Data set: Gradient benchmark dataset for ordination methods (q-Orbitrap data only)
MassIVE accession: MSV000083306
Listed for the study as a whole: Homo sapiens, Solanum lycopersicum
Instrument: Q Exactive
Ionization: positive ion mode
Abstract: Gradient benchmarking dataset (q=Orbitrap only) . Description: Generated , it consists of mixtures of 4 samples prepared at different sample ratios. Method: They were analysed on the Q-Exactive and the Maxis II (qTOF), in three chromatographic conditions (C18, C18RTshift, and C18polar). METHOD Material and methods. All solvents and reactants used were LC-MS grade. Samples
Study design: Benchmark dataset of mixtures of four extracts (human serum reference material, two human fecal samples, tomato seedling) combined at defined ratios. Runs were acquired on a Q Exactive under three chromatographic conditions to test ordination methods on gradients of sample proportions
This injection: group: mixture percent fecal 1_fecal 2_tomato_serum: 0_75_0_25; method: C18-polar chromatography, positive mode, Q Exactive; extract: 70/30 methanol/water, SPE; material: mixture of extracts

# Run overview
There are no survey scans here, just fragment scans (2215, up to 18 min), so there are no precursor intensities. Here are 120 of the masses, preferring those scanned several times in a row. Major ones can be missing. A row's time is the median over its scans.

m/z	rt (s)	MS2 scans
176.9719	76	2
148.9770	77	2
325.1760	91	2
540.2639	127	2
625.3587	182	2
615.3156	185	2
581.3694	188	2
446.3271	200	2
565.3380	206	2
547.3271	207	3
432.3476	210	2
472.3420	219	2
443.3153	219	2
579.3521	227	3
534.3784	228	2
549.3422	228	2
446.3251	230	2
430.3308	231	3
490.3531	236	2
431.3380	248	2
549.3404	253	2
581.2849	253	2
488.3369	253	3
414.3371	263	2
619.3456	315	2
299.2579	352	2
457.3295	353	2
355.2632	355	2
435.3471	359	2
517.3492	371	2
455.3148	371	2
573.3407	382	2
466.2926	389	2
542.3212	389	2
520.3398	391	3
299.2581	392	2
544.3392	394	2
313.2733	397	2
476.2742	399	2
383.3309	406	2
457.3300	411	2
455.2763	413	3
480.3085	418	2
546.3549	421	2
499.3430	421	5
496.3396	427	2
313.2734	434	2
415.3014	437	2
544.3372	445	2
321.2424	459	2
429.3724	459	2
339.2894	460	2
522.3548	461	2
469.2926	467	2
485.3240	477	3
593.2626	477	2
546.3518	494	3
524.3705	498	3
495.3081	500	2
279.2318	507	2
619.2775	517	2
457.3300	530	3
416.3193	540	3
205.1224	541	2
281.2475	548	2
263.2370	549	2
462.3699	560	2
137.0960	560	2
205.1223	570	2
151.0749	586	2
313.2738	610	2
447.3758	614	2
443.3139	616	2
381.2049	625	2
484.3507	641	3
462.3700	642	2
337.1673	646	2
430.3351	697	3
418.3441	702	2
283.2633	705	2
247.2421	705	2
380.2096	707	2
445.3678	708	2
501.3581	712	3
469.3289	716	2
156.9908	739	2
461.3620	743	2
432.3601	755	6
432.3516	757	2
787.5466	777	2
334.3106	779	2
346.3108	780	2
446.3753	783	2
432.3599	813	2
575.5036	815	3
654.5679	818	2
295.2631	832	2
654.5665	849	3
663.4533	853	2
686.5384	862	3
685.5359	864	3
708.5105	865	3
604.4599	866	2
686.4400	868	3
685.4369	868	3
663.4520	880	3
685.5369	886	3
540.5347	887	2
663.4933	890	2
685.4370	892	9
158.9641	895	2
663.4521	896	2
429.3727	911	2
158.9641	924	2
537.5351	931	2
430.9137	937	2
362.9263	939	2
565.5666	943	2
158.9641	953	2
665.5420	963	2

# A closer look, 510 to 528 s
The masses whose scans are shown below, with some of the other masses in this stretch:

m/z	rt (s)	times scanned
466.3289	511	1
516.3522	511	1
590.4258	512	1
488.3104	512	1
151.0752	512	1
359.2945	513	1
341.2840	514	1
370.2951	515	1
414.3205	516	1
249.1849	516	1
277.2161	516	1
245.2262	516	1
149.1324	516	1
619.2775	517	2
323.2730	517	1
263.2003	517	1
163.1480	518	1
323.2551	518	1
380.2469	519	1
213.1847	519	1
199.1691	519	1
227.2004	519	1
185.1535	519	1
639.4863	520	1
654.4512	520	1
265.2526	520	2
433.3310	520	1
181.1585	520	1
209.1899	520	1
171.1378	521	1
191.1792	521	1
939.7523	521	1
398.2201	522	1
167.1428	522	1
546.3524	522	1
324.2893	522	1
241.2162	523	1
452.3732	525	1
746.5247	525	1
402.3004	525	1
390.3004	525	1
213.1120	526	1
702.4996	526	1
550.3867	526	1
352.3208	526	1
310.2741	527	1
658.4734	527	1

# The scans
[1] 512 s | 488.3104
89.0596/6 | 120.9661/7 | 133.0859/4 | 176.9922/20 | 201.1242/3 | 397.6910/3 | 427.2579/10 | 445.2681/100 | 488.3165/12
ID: C23H48NNaO6P+; most likely C23H48NO6P as [M+Na]+. No structure assigned. Likely class: Glycerophospholipids.
Annotated peaks: m/z 488.3165 precursor; m/z 445.2681 C21H43NaO6P+ (C2H5N lost); m/z 427.2579 C21H41NaO5P+ (C2H7NO lost); m/z 176.9922 C3H7NaO5P+

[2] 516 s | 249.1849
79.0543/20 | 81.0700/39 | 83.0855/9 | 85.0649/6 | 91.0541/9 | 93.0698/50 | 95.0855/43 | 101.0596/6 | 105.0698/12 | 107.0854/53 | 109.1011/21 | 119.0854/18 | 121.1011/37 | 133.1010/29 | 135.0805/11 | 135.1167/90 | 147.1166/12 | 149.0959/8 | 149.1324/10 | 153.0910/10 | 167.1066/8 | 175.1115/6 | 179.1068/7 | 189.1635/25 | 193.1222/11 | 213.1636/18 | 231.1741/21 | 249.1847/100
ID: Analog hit: FA 18:3;O | [M+H-H2O]+ | delta -28.0313 | -C2H4. (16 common, 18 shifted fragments) Ion formula C16H25O2+. The scaffold is a hypothesis.
Annotated peaks: m/z 249.1847 precursor; m/z 231.1741 C16H23O+ (H2O lost); m/z 213.1636 C16H21+ (2 H2O lost); m/z 193.1222 C12H17O2+ (C4H8 lost); m/z 189.1635 C14H21+ (C2H4O2 lost); m/z 179.1068 C11H15O2+ (C5H10 lost); m/z 175.1115 C12H15O+ (C4H10O lost); m/z 167.1066 C10H15O2+ (C6H10 lost); m/z 153.0910 C9H13O2+ (C7H12 lost); m/z 149.1324 C11H17+ (C5H8O2 lost); m/z 149.0959 C10H13O+ (C6H12O lost); m/z 147.1166 C11H15+ (C5H10O2 lost); m/z 135.1167 C10H15+ (C6H10O2 lost); m/z 135.0805 C9H11O+ (C7H14O lost); m/z 133.1010 C10H13+ (C6H12O2 lost); m/z 121.1011 C9H13+ (C7H12O2 lost); m/z 119.0854 C9H11+ (C7H14O2 lost); m/z 109.1011 C8H13+ (C8H12O2 lost); m/z 107.0854 C8H11+ (C8H14O2 lost); m/z 105.0698 C8H9+ (C8H16O2 lost); m/z 95.0855 C7H11+ (C9H14O2 lost); m/z 93.0698 C7H9+ (C9H16O2 lost); m/z 91.0541 C7H7+ (C9H18O2 lost); m/z 83.0855 C6H11+ (C10H14O2 lost); m/z 81.0700 C6H9+ (C10H16O2 lost); m/z 79.0543 C6H7+ (C10H18O2 lost)

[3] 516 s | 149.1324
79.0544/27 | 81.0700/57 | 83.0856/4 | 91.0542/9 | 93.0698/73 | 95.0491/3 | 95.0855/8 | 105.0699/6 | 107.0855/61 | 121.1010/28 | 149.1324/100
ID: Ion formula C11H17+; adduct and structure open. Possibly formed in the source.
Annotated peaks: m/z 149.1324 precursor; m/z 121.1010 C9H13+ (C2H4 lost); m/z 107.0855 C8H11+ (C3H6 lost); m/z 105.0699 C8H9+ (C3H8 lost); m/z 95.0855 C7H11+ (C4H6 lost); m/z 93.0698 C7H9+ (C4H8 lost); m/z 91.0542 C7H7+ (C4H10 lost); m/z 83.0856 C6H11+ (C5H6 lost); m/z 81.0700 C6H9+ (C5H8 lost); m/z 79.0544 C6H7+ (C5H10 lost)

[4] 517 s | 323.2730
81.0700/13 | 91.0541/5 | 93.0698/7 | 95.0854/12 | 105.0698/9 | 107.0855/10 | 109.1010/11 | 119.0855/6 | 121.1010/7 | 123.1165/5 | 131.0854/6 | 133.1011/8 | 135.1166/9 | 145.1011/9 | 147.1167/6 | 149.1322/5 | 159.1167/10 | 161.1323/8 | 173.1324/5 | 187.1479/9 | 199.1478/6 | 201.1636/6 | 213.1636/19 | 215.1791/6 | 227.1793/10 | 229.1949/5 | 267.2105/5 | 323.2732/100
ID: Ion formula C24H35+; adduct and structure open.
Annotated peaks: m/z 323.2732 precursor; m/z 267.2105 C20H27+ (C4H8 lost); m/z 229.1949 C17H25+ (C7H10 lost); m/z 227.1793 C17H23+ (C7H12 lost); m/z 215.1791 C16H23+ (C8H12 lost); m/z 213.1636 C16H21+ (C8H14 lost); m/z 201.1636 C15H21+ (C9H14 lost); m/z 199.1478 C15H19+ (C9H16 lost); m/z 187.1479 C14H19+ (C10H16 lost); m/z 173.1324 C13H17+ (C11H18 lost); m/z 161.1323 C12H17+ (C12H18 lost); m/z 159.1167 C12H15+ (C12H20 lost); m/z 149.1322 C11H17+ (C13H18 lost); m/z 147.1167 C11H15+ (C13H20 lost); m/z 145.1011 C11H13+ (C13H22 lost); m/z 135.1166 C10H15+ (C14H20 lost); m/z 133.1011 C10H13+ (C14H22 lost); m/z 131.0854 C10H11+ (C14H24 lost); m/z 123.1165 C9H15+; m/z 121.1010 C9H13+; m/z 119.0855 C9H11+; m/z 109.1010 C8H13+; m/z 107.0855 C8H11+; m/z 105.0698 C8H9+; m/z 95.0854 C7H11+; m/z 93.0698 C7H9+; m/z 91.0541 C7H7+; m/z 81.0700 C6H9+

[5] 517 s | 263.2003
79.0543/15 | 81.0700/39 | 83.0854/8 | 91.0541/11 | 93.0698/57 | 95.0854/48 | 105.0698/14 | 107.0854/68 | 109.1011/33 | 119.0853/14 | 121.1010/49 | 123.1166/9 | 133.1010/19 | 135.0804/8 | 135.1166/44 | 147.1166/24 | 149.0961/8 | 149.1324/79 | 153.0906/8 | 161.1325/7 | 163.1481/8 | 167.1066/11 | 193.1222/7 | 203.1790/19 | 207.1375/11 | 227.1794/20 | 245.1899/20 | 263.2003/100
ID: Ion formula C17H27O2+; adduct and structure open.
Annotated peaks: m/z 263.2003 precursor; m/z 245.1899 C17H25O+ (H2O lost); m/z 227.1794 C17H23+ (2 H2O lost); m/z 207.1375 C13H19O2+ (C4H8 lost); m/z 203.1790 C15H23+ (C2H4O2 lost); m/z 193.1222 C12H17O2+ (C5H10 lost); m/z 167.1066 C10H15O2+ (C7H12 lost); m/z 163.1481 C12H19+ (C5H8O2 lost); m/z 161.1325 C12H17+ (C5H10O2 lost); m/z 153.0906 C9H13O2+ (C8H14 lost); m/z 149.1324 C11H17+ (C6H10O2 lost); m/z 149.0961 C10H13O+ (C7H14O lost); m/z 147.1166 C11H15+ (C6H12O2 lost); m/z 135.1166 C10H15+ (C7H12O2 lost); m/z 135.0804 C9H11O+ (C8H16O lost); m/z 133.1010 C10H13+ (C7H14O2 lost); m/z 123.1166 C9H15+ (C8H12O2 lost); m/z 121.1010 C9H13+ (C8H14O2 lost); m/z 119.0853 C9H11+ (C8H16O2 lost); m/z 109.1011 C8H13+ (C9H14O2 lost); m/z 107.0854 C8H11+ (C9H16O2 lost); m/z 105.0698 C8H9+ (C9H18O2 lost); m/z 95.0854 C7H11+ (C10H16O2 lost); m/z 93.0698 C7H9+ (C10H18O2 lost); m/z 91.0541 C7H7+ (C10H20O2 lost); m/z 83.0854 C6H11+ (C11H16O2 lost); m/z 81.0700 C6H9+ (C11H18O2 lost); m/z 79.0543 C6H7+ (C11H20O2 lost)

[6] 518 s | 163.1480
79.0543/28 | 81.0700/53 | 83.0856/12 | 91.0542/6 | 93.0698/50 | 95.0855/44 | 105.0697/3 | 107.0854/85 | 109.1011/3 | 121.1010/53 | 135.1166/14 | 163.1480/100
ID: Ion formula C12H19+; adduct and structure open. Possibly formed in the source.
Annotated peaks: m/z 163.1480 precursor; m/z 135.1166 C10H15+ (C2H4 lost); m/z 121.1010 C9H13+ (C3H6 lost); m/z 107.0854 C8H11+ (C4H8 lost); m/z 105.0697 C8H9+ (C4H10 lost); m/z 95.0855 C7H11+ (C5H8 lost); m/z 93.0698 C7H9+ (C5H10 lost); m/z 91.0542 C7H7+ (C5H12 lost); m/z 83.0856 C6H11+ (C6H8 lost); m/z 81.0700 C6H9+ (C6H10 lost); m/z 79.0543 C6H7+ (C6H12 lost)

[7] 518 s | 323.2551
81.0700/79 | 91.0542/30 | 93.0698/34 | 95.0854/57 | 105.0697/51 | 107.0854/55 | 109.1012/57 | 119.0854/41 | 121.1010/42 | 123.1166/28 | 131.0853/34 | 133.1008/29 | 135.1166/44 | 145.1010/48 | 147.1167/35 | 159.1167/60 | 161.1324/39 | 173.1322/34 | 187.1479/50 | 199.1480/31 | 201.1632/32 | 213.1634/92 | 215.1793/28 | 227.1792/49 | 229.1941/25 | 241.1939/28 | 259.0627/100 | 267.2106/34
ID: Fragments with one fitting formula: 123.1166 C9H15+, 121.1010 C9H13+, 119.0854 C9H11+, 109.1012 C8H13+, 107.0854 C8H11+, 105.0697 C8H9+, 95.0854 C7H11+, 93.0698 C7H9+, 91.0542 C7H7+, 81.0700 C6H9+. Often a marker: 91.0542 (benzyl or tropylium); isomers are possible. No confident formula. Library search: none.

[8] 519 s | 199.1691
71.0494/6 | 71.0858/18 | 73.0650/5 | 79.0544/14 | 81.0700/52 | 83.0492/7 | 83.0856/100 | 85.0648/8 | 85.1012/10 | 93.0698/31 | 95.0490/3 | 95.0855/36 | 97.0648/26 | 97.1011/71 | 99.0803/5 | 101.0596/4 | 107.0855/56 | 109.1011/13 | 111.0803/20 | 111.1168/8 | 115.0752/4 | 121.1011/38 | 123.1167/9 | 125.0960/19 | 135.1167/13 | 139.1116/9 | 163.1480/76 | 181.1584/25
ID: [M+H]+ of C12H22O2: 5-Dodecanolide, CCCCCCCC1CCCC(=O)O1, or an isomer much like it.
Annotated peaks: m/z 181.1584 C12H21O+ (H2O lost); m/z 163.1480 C12H19+ (2 H2O lost); m/z 139.1116 C9H15O+ (C3H8O lost); m/z 135.1167 C10H15+; m/z 125.0960 C8H13O+ (C4H10O lost); m/z 123.1167 C9H15+ (C3H8O2 lost); m/z 121.1011 C9H13+; m/z 115.0752 C6H11O2+ (C6H12 lost); m/z 111.1168 C8H15+ (C4H8O2 lost); m/z 111.0803 C7H11O+ (C5H12O lost); m/z 109.1011 C8H13+ (C4H10O2 lost); m/z 107.0855 C8H11+; m/z 99.0803 C6H11O+ (C6H12O lost); m/z 97.1011 C7H13+ (C5H10O2 lost); m/z 97.0648 C6H9O+ (C6H14O lost); m/z 95.0855 C7H11+ (C5H12O2 lost); m/z 93.0698 C7H9+; m/z 85.1012 C6H13+ (C6H10O2 lost); m/z 85.0648 C5H9O+ (C7H14O lost); m/z 83.0856 C6H11+ (C6H12O2 lost); m/z 83.0492 C5H7O+ (C7H16O lost); m/z 81.0700 C6H9+ (C6H14O2 lost); m/z 79.0544 C6H7+; m/z 73.0650 C4H9O+ (C8H14O lost); m/z 71.0858 C5H11+ (C7H12O2 lost); m/z 71.0494 C4H7O+ (C8H16O lost)
Structure candidates for C12H22O2 [M+H]+, most likely first: 5-Dodecanolide, CCCCCCCC1CCCC(=O)O1 0.34; gamma-Dodecalactone, CCCCCCCCC1CCC(=O)O1 0.05; 7-Hexyloxepan-2-one, CCCCCCC1CCCCC(=O)O1 0.05; something else 0.56

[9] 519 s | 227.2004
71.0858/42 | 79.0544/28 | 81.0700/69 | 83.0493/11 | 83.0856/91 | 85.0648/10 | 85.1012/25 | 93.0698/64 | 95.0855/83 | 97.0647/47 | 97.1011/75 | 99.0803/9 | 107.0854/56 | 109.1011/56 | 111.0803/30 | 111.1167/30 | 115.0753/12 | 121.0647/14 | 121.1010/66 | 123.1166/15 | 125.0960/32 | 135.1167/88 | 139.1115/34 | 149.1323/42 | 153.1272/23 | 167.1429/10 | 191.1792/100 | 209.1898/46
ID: C14H27O2+; most likely C14H26O2 as [M+H]+. No structure assigned.
Annotated peaks: m/z 209.1898 C14H25O+ (H2O lost); m/z 191.1792 C14H23+ (2 H2O lost); m/z 167.1429 C11H19O+ (C3H8O lost); m/z 153.1272 C10H17O+ (C4H10O lost); m/z 149.1323 C11H17+; m/z 139.1115 C9H15O+ (C5H12O lost); m/z 125.0960 C8H13O+ (C6H14O lost); m/z 123.1166 C9H15+ (C5H12O2 lost); m/z 121.1010 C9H13+; m/z 115.0753 C6H11O2+ (C8H16 lost); m/z 111.1167 C8H15+ (C6H12O2 lost); m/z 111.0803 C7H11O+ (C7H16O lost); m/z 109.1011 C8H13+ (C6H14O2 lost); m/z 107.0854 C8H11+; m/z 99.0803 C6H11O+ (C8H16O lost); m/z 97.1011 C7H13+ (C7H14O2 lost); m/z 97.0647 C6H9O+ (C8H18O lost); m/z 95.0855 C7H11+ (C7H16O2 lost); m/z 93.0698 C7H9+; m/z 85.1012 C6H13+ (C8H14O2 lost); m/z 85.0648 C5H9O+ (C9H18O lost); m/z 83.0856 C6H11+ (C8H16O2 lost); m/z 83.0493 C5H7O+ (C9H20O lost); m/z 81.0700 C6H9+ (C8H18O2 lost); m/z 79.0544 C6H7+; m/z 71.0858 C5H11+ (C9H16O2 lost)
Structure candidates, most likely first: delta-Tetradecalactone, CCCCCCCCCC1CCCC(=O)O1 as [M+H]+ 0.13; gamma-Tetradecalactone, CCCCCCCCCCC1CCC(=O)O1 as [M+H]+ 0.07; hydroxytetradecanoate, CCCCCCCCCCCC(O)CC(=O)O as [M+H-H2O]+ 0.06; something else 0.74

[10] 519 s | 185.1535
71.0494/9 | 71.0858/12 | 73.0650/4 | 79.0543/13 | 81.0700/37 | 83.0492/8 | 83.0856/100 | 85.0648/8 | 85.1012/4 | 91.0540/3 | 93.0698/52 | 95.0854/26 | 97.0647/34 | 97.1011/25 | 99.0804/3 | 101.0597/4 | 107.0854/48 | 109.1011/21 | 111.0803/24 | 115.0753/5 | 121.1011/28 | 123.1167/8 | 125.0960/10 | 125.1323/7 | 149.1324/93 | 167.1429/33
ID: Putatively delta-Undecalactone (C11H20O2, [M+H]+): CCCCCCC1CCCC(=O)O1 The spectrum does not separate it from gamma-Undecalactone (CCCCCCCC1CCC(=O)O1). Compound class: Organoheterocyclic compounds > Lactones.
Annotated peaks: m/z 167.1429 C11H19O+ (H2O lost); m/z 149.1324 C11H17+ (2 H2O lost); m/z 125.0960 C8H13O+ (C3H8O lost); m/z 123.1167 C9H15+ (C2H6O2 lost); m/z 121.1011 C9H13+; m/z 111.0803 C7H11O+ (C4H10O lost); m/z 109.1011 C8H13+ (C3H8O2 lost); m/z 107.0854 C8H11+; m/z 97.0647 C6H9O+ (C5H12O lost); m/z 95.0854 C7H11+ (C4H10O2 lost); m/z 93.0698 C7H9+; m/z 83.0856 C6H11+ (C5H10O2 lost); m/z 81.0700 C6H9+ (C5H12O2 lost)

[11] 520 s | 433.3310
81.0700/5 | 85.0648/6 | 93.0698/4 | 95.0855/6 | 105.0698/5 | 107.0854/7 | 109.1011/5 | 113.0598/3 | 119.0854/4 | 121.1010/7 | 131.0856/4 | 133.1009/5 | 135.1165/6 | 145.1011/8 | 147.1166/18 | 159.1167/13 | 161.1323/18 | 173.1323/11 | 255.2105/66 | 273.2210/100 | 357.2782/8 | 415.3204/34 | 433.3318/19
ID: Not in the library, but it fragments like Tigogenin (CC1CCC2(OC1)OC1CC3C4CCC5CC(O)CCC5(C)C4CCC3(C)C1C2C) offset by +15.9949 = +O. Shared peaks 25, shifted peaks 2. That gives C27H44O4 ([M+H]+). Probably an extra oxygen (hydroxylated or oxidized form); the site is not known. Treat the relationship as a lead only.
Annotated peaks: m/z 433.3318 precursor; m/z 273.2210 C19H29O+ (C8H16O3 lost); m/z 255.2105 C19H27+ (C8H18O4 lost); m/z 173.1323 C13H17+; m/z 161.1323 C12H17+; m/z 159.1167 C12H15+; m/z 147.1166 C11H15+; m/z 145.1011 C11H13+; m/z 135.1165 C10H15+; m/z 133.1009 C10H13+; m/z 131.0856 C10H11+; m/z 121.1010 C9H13+; m/z 119.0854 C9H11+; m/z 109.1011 C8H13+; m/z 107.0854 C8H11+; m/z 105.0698 C8H9+; m/z 95.0855 C7H11+; m/z 93.0698 C7H9+; m/z 85.0648 C5H9O+; m/z 81.0700 C6H9+

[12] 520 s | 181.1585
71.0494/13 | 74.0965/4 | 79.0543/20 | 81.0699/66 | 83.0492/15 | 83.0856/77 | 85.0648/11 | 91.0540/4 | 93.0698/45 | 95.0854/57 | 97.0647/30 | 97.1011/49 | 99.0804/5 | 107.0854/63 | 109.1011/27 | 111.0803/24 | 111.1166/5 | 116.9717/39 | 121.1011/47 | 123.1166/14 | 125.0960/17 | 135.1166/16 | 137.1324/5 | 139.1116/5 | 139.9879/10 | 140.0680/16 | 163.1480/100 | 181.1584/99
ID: Appears at about the same time as scan 8, and together they fit one molecule, C12H22O2, as [M+H]+ there and [M+H-H2O]+ here. So this ion is probably C12H21O+.
Annotated peaks: m/z 181.1584 precursor; m/z 163.1480 C12H19+ (H2O lost); m/z 139.1116 C9H15O+ (C3H6 lost); m/z 137.1324 C10H17+ (C2H4O lost); m/z 135.1166 C10H15+ (C2H6O lost); m/z 125.0960 C8H13O+ (C4H8 lost); m/z 123.1166 C9H15+ (C3H6O lost); m/z 121.1011 C9H13+ (C3H8O lost); m/z 111.1166 C8H15+ (C4H6O lost); m/z 111.0803 C7H11O+ (C5H10 lost); m/z 109.1011 C8H13+ (C4H8O lost); m/z 107.0854 C8H11+ (C4H10O lost); m/z 99.0804 C6H11O+ (C6H10 lost); m/z 97.1011 C7H13+ (C5H8O lost); m/z 97.0647 C6H9O+ (C6H12 lost); m/z 95.0854 C7H11+ (C5H10O lost); m/z 93.0698 C7H9+ (C5H12O lost); m/z 91.0540 C7H7+; m/z 85.0648 C5H9O+ (C7H12 lost); m/z 83.0856 C6H11+ (C6H10O lost); m/z 83.0492 C5H7O+ (C7H14 lost); m/z 81.0699 C6H9+ (C6H12O lost); m/z 79.0543 C6H7+ (C6H14O lost); m/z 71.0494 C4H7O+ (C8H14 lost)

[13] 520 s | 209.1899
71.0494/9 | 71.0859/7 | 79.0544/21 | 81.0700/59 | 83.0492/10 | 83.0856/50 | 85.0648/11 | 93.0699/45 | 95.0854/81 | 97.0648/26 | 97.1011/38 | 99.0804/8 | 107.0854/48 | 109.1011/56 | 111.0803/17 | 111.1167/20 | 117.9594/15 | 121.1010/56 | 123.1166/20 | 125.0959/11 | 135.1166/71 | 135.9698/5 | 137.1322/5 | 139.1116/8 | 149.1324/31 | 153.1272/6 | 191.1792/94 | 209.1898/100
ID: Comes out with scan 9, and together they fit one molecule, C14H26O2, as [M+H]+ there and [M+H-H2O]+ here. The ion is then C14H25O+.
Annotated peaks: m/z 209.1898 precursor; m/z 191.1792 C14H23+ (H2O lost); m/z 153.1272 C10H17O+ (C4H8 lost); m/z 149.1324 C11H17+ (C3H8O lost); m/z 139.1116 C9H15O+ (C5H10 lost); m/z 137.1322 C10H17+ (C4H8O lost); m/z 135.1166 C10H15+ (C4H10O lost); m/z 125.0959 C8H13O+ (C6H12 lost); m/z 123.1166 C9H15+ (C5H10O lost); m/z 121.1010 C9H13+ (C5H12O lost); m/z 111.1167 C8H15+ (C6H10O lost); m/z 111.0803 C7H11O+ (C7H14 lost); m/z 109.1011 C8H13+ (C6H12O lost); m/z 107.0854 C8H11+ (C6H14O lost); m/z 99.0804 C6H11O+ (C8H14 lost); m/z 97.1011 C7H13+ (C7H12O lost); m/z 97.0648 C6H9O+ (C8H16 lost); m/z 95.0854 C7H11+ (C7H14O lost); m/z 93.0699 C7H9+ (C7H16O lost); m/z 85.0648 C5H9O+ (C9H16 lost); m/z 83.0856 C6H11+ (C8H14O lost); m/z 83.0492 C5H7O+ (C9H18 lost); m/z 81.0700 C6H9+ (C8H16O lost); m/z 79.0544 C6H7+ (C8H18O lost); m/z 71.0859 C5H11+ (C9H14O lost); m/z 71.0494 C4H7O+ (C10H18 lost)

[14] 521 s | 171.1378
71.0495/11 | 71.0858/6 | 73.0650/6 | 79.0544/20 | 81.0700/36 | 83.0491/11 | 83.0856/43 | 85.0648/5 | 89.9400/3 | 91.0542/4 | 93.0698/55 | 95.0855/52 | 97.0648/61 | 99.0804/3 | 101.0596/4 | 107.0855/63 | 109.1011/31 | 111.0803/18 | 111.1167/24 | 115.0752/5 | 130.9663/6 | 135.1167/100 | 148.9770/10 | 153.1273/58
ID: Ion formula C10H19O2+; adduct and structure open.
Annotated peaks: m/z 153.1273 C10H17O+ (H2O lost); m/z 135.1167 C10H15+ (2 H2O lost); m/z 115.0752 C6H11O2+ (C4H8 lost); m/z 111.1167 C8H15+ (C2H4O2 lost); m/z 111.0803 C7H11O+ (C3H8O lost); m/z 109.1011 C8H13+ (C2H6O2 lost); m/z 107.0855 C8H11+; m/z 101.0596 C5H9O2+ (C5H10 lost); m/z 97.0648 C6H9O+ (C4H10O lost); m/z 95.0855 C7H11+ (C3H8O2 lost); m/z 93.0698 C7H9+; m/z 91.0542 C7H7+; m/z 85.0648 C5H9O+ (C5H10O lost); m/z 83.0856 C6H11+ (C4H8O2 lost); m/z 83.0491 C5H7O+ (C5H12O lost); m/z 81.0700 C6H9+ (C4H10O2 lost); m/z 79.0544 C6H7+; m/z 73.0650 C4H9O+ (C6H10O lost); m/z 71.0858 C5H11+ (C5H8O2 lost); m/z 71.0495 C4H7O+ (C6H12O lost)

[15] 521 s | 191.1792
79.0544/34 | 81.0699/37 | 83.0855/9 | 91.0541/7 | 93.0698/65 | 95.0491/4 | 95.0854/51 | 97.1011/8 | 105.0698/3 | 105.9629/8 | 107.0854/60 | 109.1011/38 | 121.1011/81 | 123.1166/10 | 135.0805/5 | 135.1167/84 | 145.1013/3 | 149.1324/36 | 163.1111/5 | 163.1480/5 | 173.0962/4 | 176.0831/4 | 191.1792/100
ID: Comes out with scan 9, and the two masses fit one molecule, C14H26O2, as [M+H]+ there and [M+H-2H2O]+ here. The ion is then C14H23+.
Annotated peaks: m/z 191.1792 precursor; m/z 163.1480 C12H19+ (C2H4 lost); m/z 149.1324 C11H17+ (C3H6 lost); m/z 135.1167 C10H15+ (C4H8 lost); m/z 123.1166 C9H15+ (C5H8 lost); m/z 121.1011 C9H13+ (C5H10 lost); m/z 109.1011 C8H13+ (C6H10 lost); m/z 107.0854 C8H11+ (C6H12 lost); m/z 105.0698 C8H9+ (C6H14 lost); m/z 97.1011 C7H13+ (C7H10 lost); m/z 95.0854 C7H11+ (C7H12 lost); m/z 93.0698 C7H9+ (C7H14 lost); m/z 91.0541 C7H7+ (C7H16 lost); m/z 83.0855 C6H11+ (C8H12 lost); m/z 81.0699 C6H9+ (C8H14 lost); m/z 79.0544 C6H7+ (C8H16 lost)

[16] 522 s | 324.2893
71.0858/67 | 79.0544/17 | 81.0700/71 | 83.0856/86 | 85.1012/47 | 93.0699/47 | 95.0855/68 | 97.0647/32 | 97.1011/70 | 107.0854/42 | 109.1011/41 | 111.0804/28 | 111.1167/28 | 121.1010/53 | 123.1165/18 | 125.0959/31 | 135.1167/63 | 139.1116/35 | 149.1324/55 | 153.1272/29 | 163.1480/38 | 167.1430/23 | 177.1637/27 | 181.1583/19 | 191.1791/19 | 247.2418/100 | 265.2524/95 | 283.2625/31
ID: Best ion formula, uncertain: C20H38NO2+.
Annotated peaks: m/z 283.2625 C18H35O2+ (C2H3N lost); m/z 265.2524 C18H33O+ (C2H5NO lost); m/z 247.2418 C18H31+ (C2H7NO2 lost); m/z 191.1791 C14H23+ (C6H15NO2 lost); m/z 181.1583 C12H21O+ (C8H17NO lost); m/z 177.1637 C13H21+ (C7H17NO2 lost); m/z 167.1430 C11H19O+ (C9H19NO lost); m/z 163.1480 C12H19+ (C8H19NO2 lost); m/z 153.1272 C10H17O+ (C10H21NO lost); m/z 149.1324 C11H17+ (C9H21NO2 lost); m/z 139.1116 C9H15O+ (C11H23NO lost); m/z 135.1167 C10H15+ (C10H23NO2 lost); m/z 125.0959 C8H13O+ (C12H25NO lost); m/z 123.1165 C9H15+; m/z 121.1010 C9H13+; m/z 111.1167 C8H15+; m/z 111.0804 C7H11O+; m/z 109.1011 C8H13+; m/z 107.0854 C8H11+; m/z 97.1011 C7H13+; m/z 97.0647 C6H9O+; m/z 95.0855 C7H11+; m/z 93.0699 C7H9+; m/z 85.1012 C6H13+; m/z 83.0856 C6H11+; m/z 81.0700 C6H9+; m/z 79.0544 C6H7+; m/z 71.0858 C5H11+

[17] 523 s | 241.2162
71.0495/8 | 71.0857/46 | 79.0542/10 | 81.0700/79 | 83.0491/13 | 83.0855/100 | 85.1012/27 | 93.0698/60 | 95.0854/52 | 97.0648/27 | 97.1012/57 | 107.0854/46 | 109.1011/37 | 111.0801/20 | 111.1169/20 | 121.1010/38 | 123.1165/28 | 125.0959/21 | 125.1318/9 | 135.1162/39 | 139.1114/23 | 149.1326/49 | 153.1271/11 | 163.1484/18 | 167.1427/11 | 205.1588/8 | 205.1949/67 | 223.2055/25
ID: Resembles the [M+H]+ spectrum of FA 14:1 (m/z 227.2006); the precursor differs by +CH2. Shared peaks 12, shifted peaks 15. Formula C15H28O2, [M+H]+. Likely change: one more CH2 (methylated form or homolog). The formula is firmer than the structure.
Annotated peaks: m/z 223.2055 C15H27O+ (H2O lost); m/z 205.1949 C15H25+ (2 H2O lost); m/z 167.1427 C11H19O+ (C4H10O lost); m/z 163.1484 C12H19+; m/z 153.1271 C10H17O+ (C5H12O lost); m/z 139.1114 C9H15O+ (C6H14O lost); m/z 125.1318 C9H17+ (C6H12O2 lost); m/z 125.0959 C8H13O+ (C7H16O lost); m/z 123.1165 C9H15+ (C6H14O2 lost); m/z 121.1010 C9H13+; m/z 111.1169 C8H15+ (C7H14O2 lost); m/z 111.0801 C7H11O+ (C8H18O lost); m/z 109.1011 C8H13+ (C7H16O2 lost); m/z 107.0854 C8H11+; m/z 97.1012 C7H13+ (C8H16O2 lost); m/z 97.0648 C6H9O+ (C9H20O lost); m/z 95.0854 C7H11+ (C8H18O2 lost); m/z 93.0698 C7H9+; m/z 85.1012 C6H13+ (C9H16O2 lost); m/z 83.0855 C6H11+ (C9H18O2 lost); m/z 83.0491 C5H7O+ (C10H22O lost); m/z 81.0700 C6H9+ (C9H20O2 lost); m/z 79.0542 C6H7+; m/z 71.0857 C5H11+ (C10H18O2 lost); m/z 71.0495 C4H7O+ (C11H22O lost)

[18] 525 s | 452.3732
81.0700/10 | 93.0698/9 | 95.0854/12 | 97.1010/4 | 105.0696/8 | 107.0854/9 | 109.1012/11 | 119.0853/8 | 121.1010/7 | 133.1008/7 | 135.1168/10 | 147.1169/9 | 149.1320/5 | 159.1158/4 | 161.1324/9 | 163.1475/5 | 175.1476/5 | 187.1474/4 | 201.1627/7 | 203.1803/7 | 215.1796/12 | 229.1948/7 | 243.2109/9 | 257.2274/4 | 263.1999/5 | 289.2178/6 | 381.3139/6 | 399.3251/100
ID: Level 3: related to the [M+NH4]+ ion of ChenoDeoxyCholic acid, CC(CCC(=O)O)C1CCC2C3C(O)CC4CC(O)CCC4(C)C3CCC12C, with +C3H6 (+42.0470 Da). 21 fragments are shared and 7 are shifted. Ion C27H50NO4+, neutral C27H46O4. The link is tentative.
Annotated peaks: m/z 399.3251 C27H43O2+ (2 H2O + NH3 lost); m/z 381.3139 C27H41O+; m/z 263.1999 C17H27O2+ (C10H23NO2 lost); m/z 243.2109 C18H27+; m/z 229.1948 C17H25+; m/z 215.1796 C16H23+; m/z 203.1803 C15H23+; m/z 201.1627 C15H21+; m/z 187.1474 C14H19+; m/z 175.1476 C13H19+; m/z 163.1475 C12H19+; m/z 161.1324 C12H17+; m/z 159.1158 C12H15+; m/z 149.1320 C11H17+; m/z 147.1169 C11H15+; m/z 135.1168 C10H15+; m/z 133.1008 C10H13+; m/z 121.1010 C9H13+; m/z 119.0853 C9H11+; m/z 109.1012 C8H13+; m/z 107.0854 C8H11+; m/z 105.0696 C8H9+; m/z 95.0854 C7H11+; m/z 93.0698 C7H9+; m/z 81.0700 C6H9+

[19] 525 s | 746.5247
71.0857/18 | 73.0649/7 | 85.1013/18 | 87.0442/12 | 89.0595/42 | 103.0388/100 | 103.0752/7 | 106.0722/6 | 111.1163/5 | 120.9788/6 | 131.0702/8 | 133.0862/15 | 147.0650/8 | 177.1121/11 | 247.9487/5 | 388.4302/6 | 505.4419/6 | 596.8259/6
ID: C36H76NO14+; most likely C36H72O14 as [M+NH4]+. No structure assigned.
Annotated peaks: m/z 177.1121 C8H17O4+; m/z 147.0650 C6H11O4+; m/z 133.0862 C6H13O3+; m/z 131.0702 C6H11O3+; m/z 111.1163 C8H15+; m/z 103.0752 C5H11O2+; m/z 103.0388 C4H7O3+; m/z 89.0595 C4H9O2+; m/z 87.0442 C4H7O2+; m/z 85.1013 C6H13+; m/z 73.0649 C4H9O+; m/z 71.0857 C5H11+

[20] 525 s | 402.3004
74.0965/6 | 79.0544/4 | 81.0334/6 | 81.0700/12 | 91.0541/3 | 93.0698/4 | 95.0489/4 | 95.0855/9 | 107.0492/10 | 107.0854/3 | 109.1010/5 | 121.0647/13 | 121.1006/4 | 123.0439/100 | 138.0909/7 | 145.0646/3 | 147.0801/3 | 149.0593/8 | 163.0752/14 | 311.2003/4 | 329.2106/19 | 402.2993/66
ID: Ion formula C25H40NO3+; adduct and structure open. Likely class: Phenols.
Annotated peaks: m/z 402.2993 precursor; m/z 329.2106 C21H29O3+ (C4H11N lost); m/z 163.0752 C10H11O2+; m/z 149.0593 C9H9O2+; m/z 138.0909 C8H12NO+; m/z 123.0439 C7H7O2+; m/z 121.1006 C9H13+; m/z 121.0647 C8H9O+; m/z 109.1010 C8H13+; m/z 107.0492 C7H7O+; m/z 95.0855 C7H11+; m/z 93.0698 C7H9+; m/z 81.0700 C6H9+; m/z 81.0334 C5H5O+; m/z 79.0544 C6H7+; m/z 74.0965 C4H12N+

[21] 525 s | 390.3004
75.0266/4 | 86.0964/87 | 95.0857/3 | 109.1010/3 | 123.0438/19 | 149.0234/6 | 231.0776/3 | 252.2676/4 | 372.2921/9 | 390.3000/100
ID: Ion formula C24H40NO3+; adduct and structure open.
Annotated peaks: m/z 390.3000 precursor; m/z 252.2676 C17H34N+ (C7H6O3 lost); m/z 149.0234 C8H5O3+; m/z 123.0438 C7H7O2+; m/z 86.0964 C5H12N+
Structure candidates for C24H39NO3 [M+H]+, most likely first: CCCCCCCCCCCCCCCCNC(=O)c1ccc2c(c1)OCO2 (in silico) 0.06; CC12CCC3C(CC4OC45CC(O)CCC35C)C1CC(N1CCCCC1)C2O 0.04; something else 0.90

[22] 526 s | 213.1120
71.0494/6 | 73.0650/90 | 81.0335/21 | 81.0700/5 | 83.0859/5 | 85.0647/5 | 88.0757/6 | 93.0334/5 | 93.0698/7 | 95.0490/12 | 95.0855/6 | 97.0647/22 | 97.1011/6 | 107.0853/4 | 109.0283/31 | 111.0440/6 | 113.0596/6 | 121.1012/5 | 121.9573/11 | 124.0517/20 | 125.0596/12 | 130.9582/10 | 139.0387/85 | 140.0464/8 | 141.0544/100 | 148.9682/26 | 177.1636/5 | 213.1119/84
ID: Ion formula C11H17O4+; adduct and structure open.
Annotated peaks: m/z 213.1119 precursor; m/z 141.0544 C7H9O3+ (C4H8O lost); m/z 139.0387 C7H7O3+ (C4H10O lost); m/z 125.0596 C7H9O2+ (C4H8O2 lost); m/z 124.0517 C7H8O2+•; m/z 121.1012 C9H13+ (C2H4O4 lost); m/z 113.0596 C6H9O2+ (C5H8O2 lost); m/z 111.0440 C6H7O2+ (C5H10O2 lost); m/z 109.0283 C6H5O2+ (C5H12O2 lost); m/z 107.0853 C8H11+ (C3H6O4 lost); m/z 97.1011 C7H13+ (C4H4O4 lost); m/z 97.0647 C6H9O+ (C5H8O3 lost); m/z 95.0855 C7H11+ (C4H6O4 lost); m/z 95.0490 C6H7O+ (C5H10O3 lost); m/z 93.0698 C7H9+ (C4H8O4 lost); m/z 93.0334 C6H5O+ (C5H12O3 lost); m/z 85.0647 C5H9O+ (C6H8O3 lost); m/z 83.0859 C6H11+ (C5H6O4 lost); m/z 81.0700 C6H9+ (C5H8O4 lost); m/z 81.0335 C5H5O+ (C6H12O3 lost); m/z 73.0650 C4H9O+ (C7H8O3 lost); m/z 71.0494 C4H7O+ (C7H10O3 lost)

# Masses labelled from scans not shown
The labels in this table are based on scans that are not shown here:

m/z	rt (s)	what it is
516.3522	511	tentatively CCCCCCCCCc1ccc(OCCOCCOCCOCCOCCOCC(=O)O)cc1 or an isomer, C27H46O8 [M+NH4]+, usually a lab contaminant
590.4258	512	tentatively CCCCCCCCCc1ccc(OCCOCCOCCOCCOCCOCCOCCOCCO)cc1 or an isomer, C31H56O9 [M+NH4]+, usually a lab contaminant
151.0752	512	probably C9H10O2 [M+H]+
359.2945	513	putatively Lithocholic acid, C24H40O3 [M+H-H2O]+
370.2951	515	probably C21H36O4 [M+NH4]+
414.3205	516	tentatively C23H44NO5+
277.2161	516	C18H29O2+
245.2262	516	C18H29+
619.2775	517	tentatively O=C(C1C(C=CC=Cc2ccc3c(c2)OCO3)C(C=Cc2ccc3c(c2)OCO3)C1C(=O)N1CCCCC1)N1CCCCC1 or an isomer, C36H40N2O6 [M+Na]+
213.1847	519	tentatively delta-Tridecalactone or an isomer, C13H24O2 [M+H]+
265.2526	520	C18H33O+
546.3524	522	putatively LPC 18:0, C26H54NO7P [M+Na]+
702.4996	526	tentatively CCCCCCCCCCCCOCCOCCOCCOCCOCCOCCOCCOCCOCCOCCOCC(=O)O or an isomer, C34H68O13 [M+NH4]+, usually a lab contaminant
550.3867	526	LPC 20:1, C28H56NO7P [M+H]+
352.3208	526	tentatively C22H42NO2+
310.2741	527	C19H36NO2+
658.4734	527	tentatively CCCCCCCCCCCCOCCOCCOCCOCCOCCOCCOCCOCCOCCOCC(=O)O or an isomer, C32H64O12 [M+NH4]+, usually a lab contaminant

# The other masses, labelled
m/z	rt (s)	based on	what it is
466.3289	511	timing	probably [M+H]+ of the molecule that gives 488.3104 (C23H48NO6P)
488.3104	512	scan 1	probably C23H48NO6P [M+Na]+
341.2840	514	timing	probably [M+H-2H2O]+ of the molecule that gives 359.2945 (putatively Lithocholic acid)
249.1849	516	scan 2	C16H25O2+
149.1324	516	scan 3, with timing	probably [M+H-2H2O]+ of the molecule that gives 185.1535 (putatively delta-Undecalactone or an isomer)
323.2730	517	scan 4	C24H35+
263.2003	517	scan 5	C17H27O2+
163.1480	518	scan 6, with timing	probably [M+H-2H2O]+ of the molecule that gives 199.1691 (5-Dodecanolide or an isomer)
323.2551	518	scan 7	unknown
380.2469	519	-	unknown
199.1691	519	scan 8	5-Dodecanolide or an isomer, C12H22O2 [M+H]+
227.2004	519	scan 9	probably C14H26O2 [M+H]+
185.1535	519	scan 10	putatively delta-Undecalactone or an isomer, C11H20O2 [M+H]+
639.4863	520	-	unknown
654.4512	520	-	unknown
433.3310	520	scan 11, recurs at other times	probably C27H44O4 [M+H]+ (perhaps background, or a peak's tail)
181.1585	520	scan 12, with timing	probably [M+H-H2O]+ of the molecule that gives 199.1691 (5-Dodecanolide or an isomer)
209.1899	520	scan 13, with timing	probably [M+H-H2O]+ of the molecule that gives 227.2004 (C14H26O2)
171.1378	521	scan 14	C10H19O2+
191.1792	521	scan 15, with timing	probably [M+H-2H2O]+ of the molecule that gives 227.2004 (C14H26O2)
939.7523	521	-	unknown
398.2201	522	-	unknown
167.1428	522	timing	probably [M+H-H2O]+ of the molecule that gives 185.1535 (putatively delta-Undecalactone or an isomer)
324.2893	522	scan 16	tentatively C20H38NO2+
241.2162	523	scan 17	probably C15H28O2 [M+H]+
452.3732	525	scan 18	probably C27H46O4 [M+NH4]+
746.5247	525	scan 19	probably C36H72O14 [M+NH4]+, in a PEG-type series, so probably a contaminant
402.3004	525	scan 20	C25H40NO3+
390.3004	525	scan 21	C24H40NO3+
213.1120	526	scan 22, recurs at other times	C11H17O4+ (perhaps background, or a peak's tail)

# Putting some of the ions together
- At 512 s, 2 masses probably come from one molecule, C23H48NO6P: 488.3104 [M+Na]+ and 466.3289 [M+H]+.
- At 513 s, 2 masses probably come from one molecule, putatively Lithocholic acid (C24H40O3): 359.2945 [M+H-H2O]+ and 341.2840 [M+H-2H2O]+.
- At 519 s, 3 masses probably come from one molecule, 5-Dodecanolide or an isomer (C12H22O2): 199.1691 [M+H]+, 181.1585 [M+H-H2O]+ and 163.1480 [M+H-2H2O]+.
- At 519 s, 3 masses probably come from one molecule, C14H26O2: 227.2004 [M+H]+, 209.1899 [M+H-H2O]+ and 191.1792 [M+H-2H2O]+.
- At 519 s, 3 masses probably come from one molecule, putatively delta-Undecalactone or an isomer (C11H20O2): 185.1535 [M+H]+, 167.1428 [M+H-H2O]+ and 149.1324 [M+H-2H2O]+.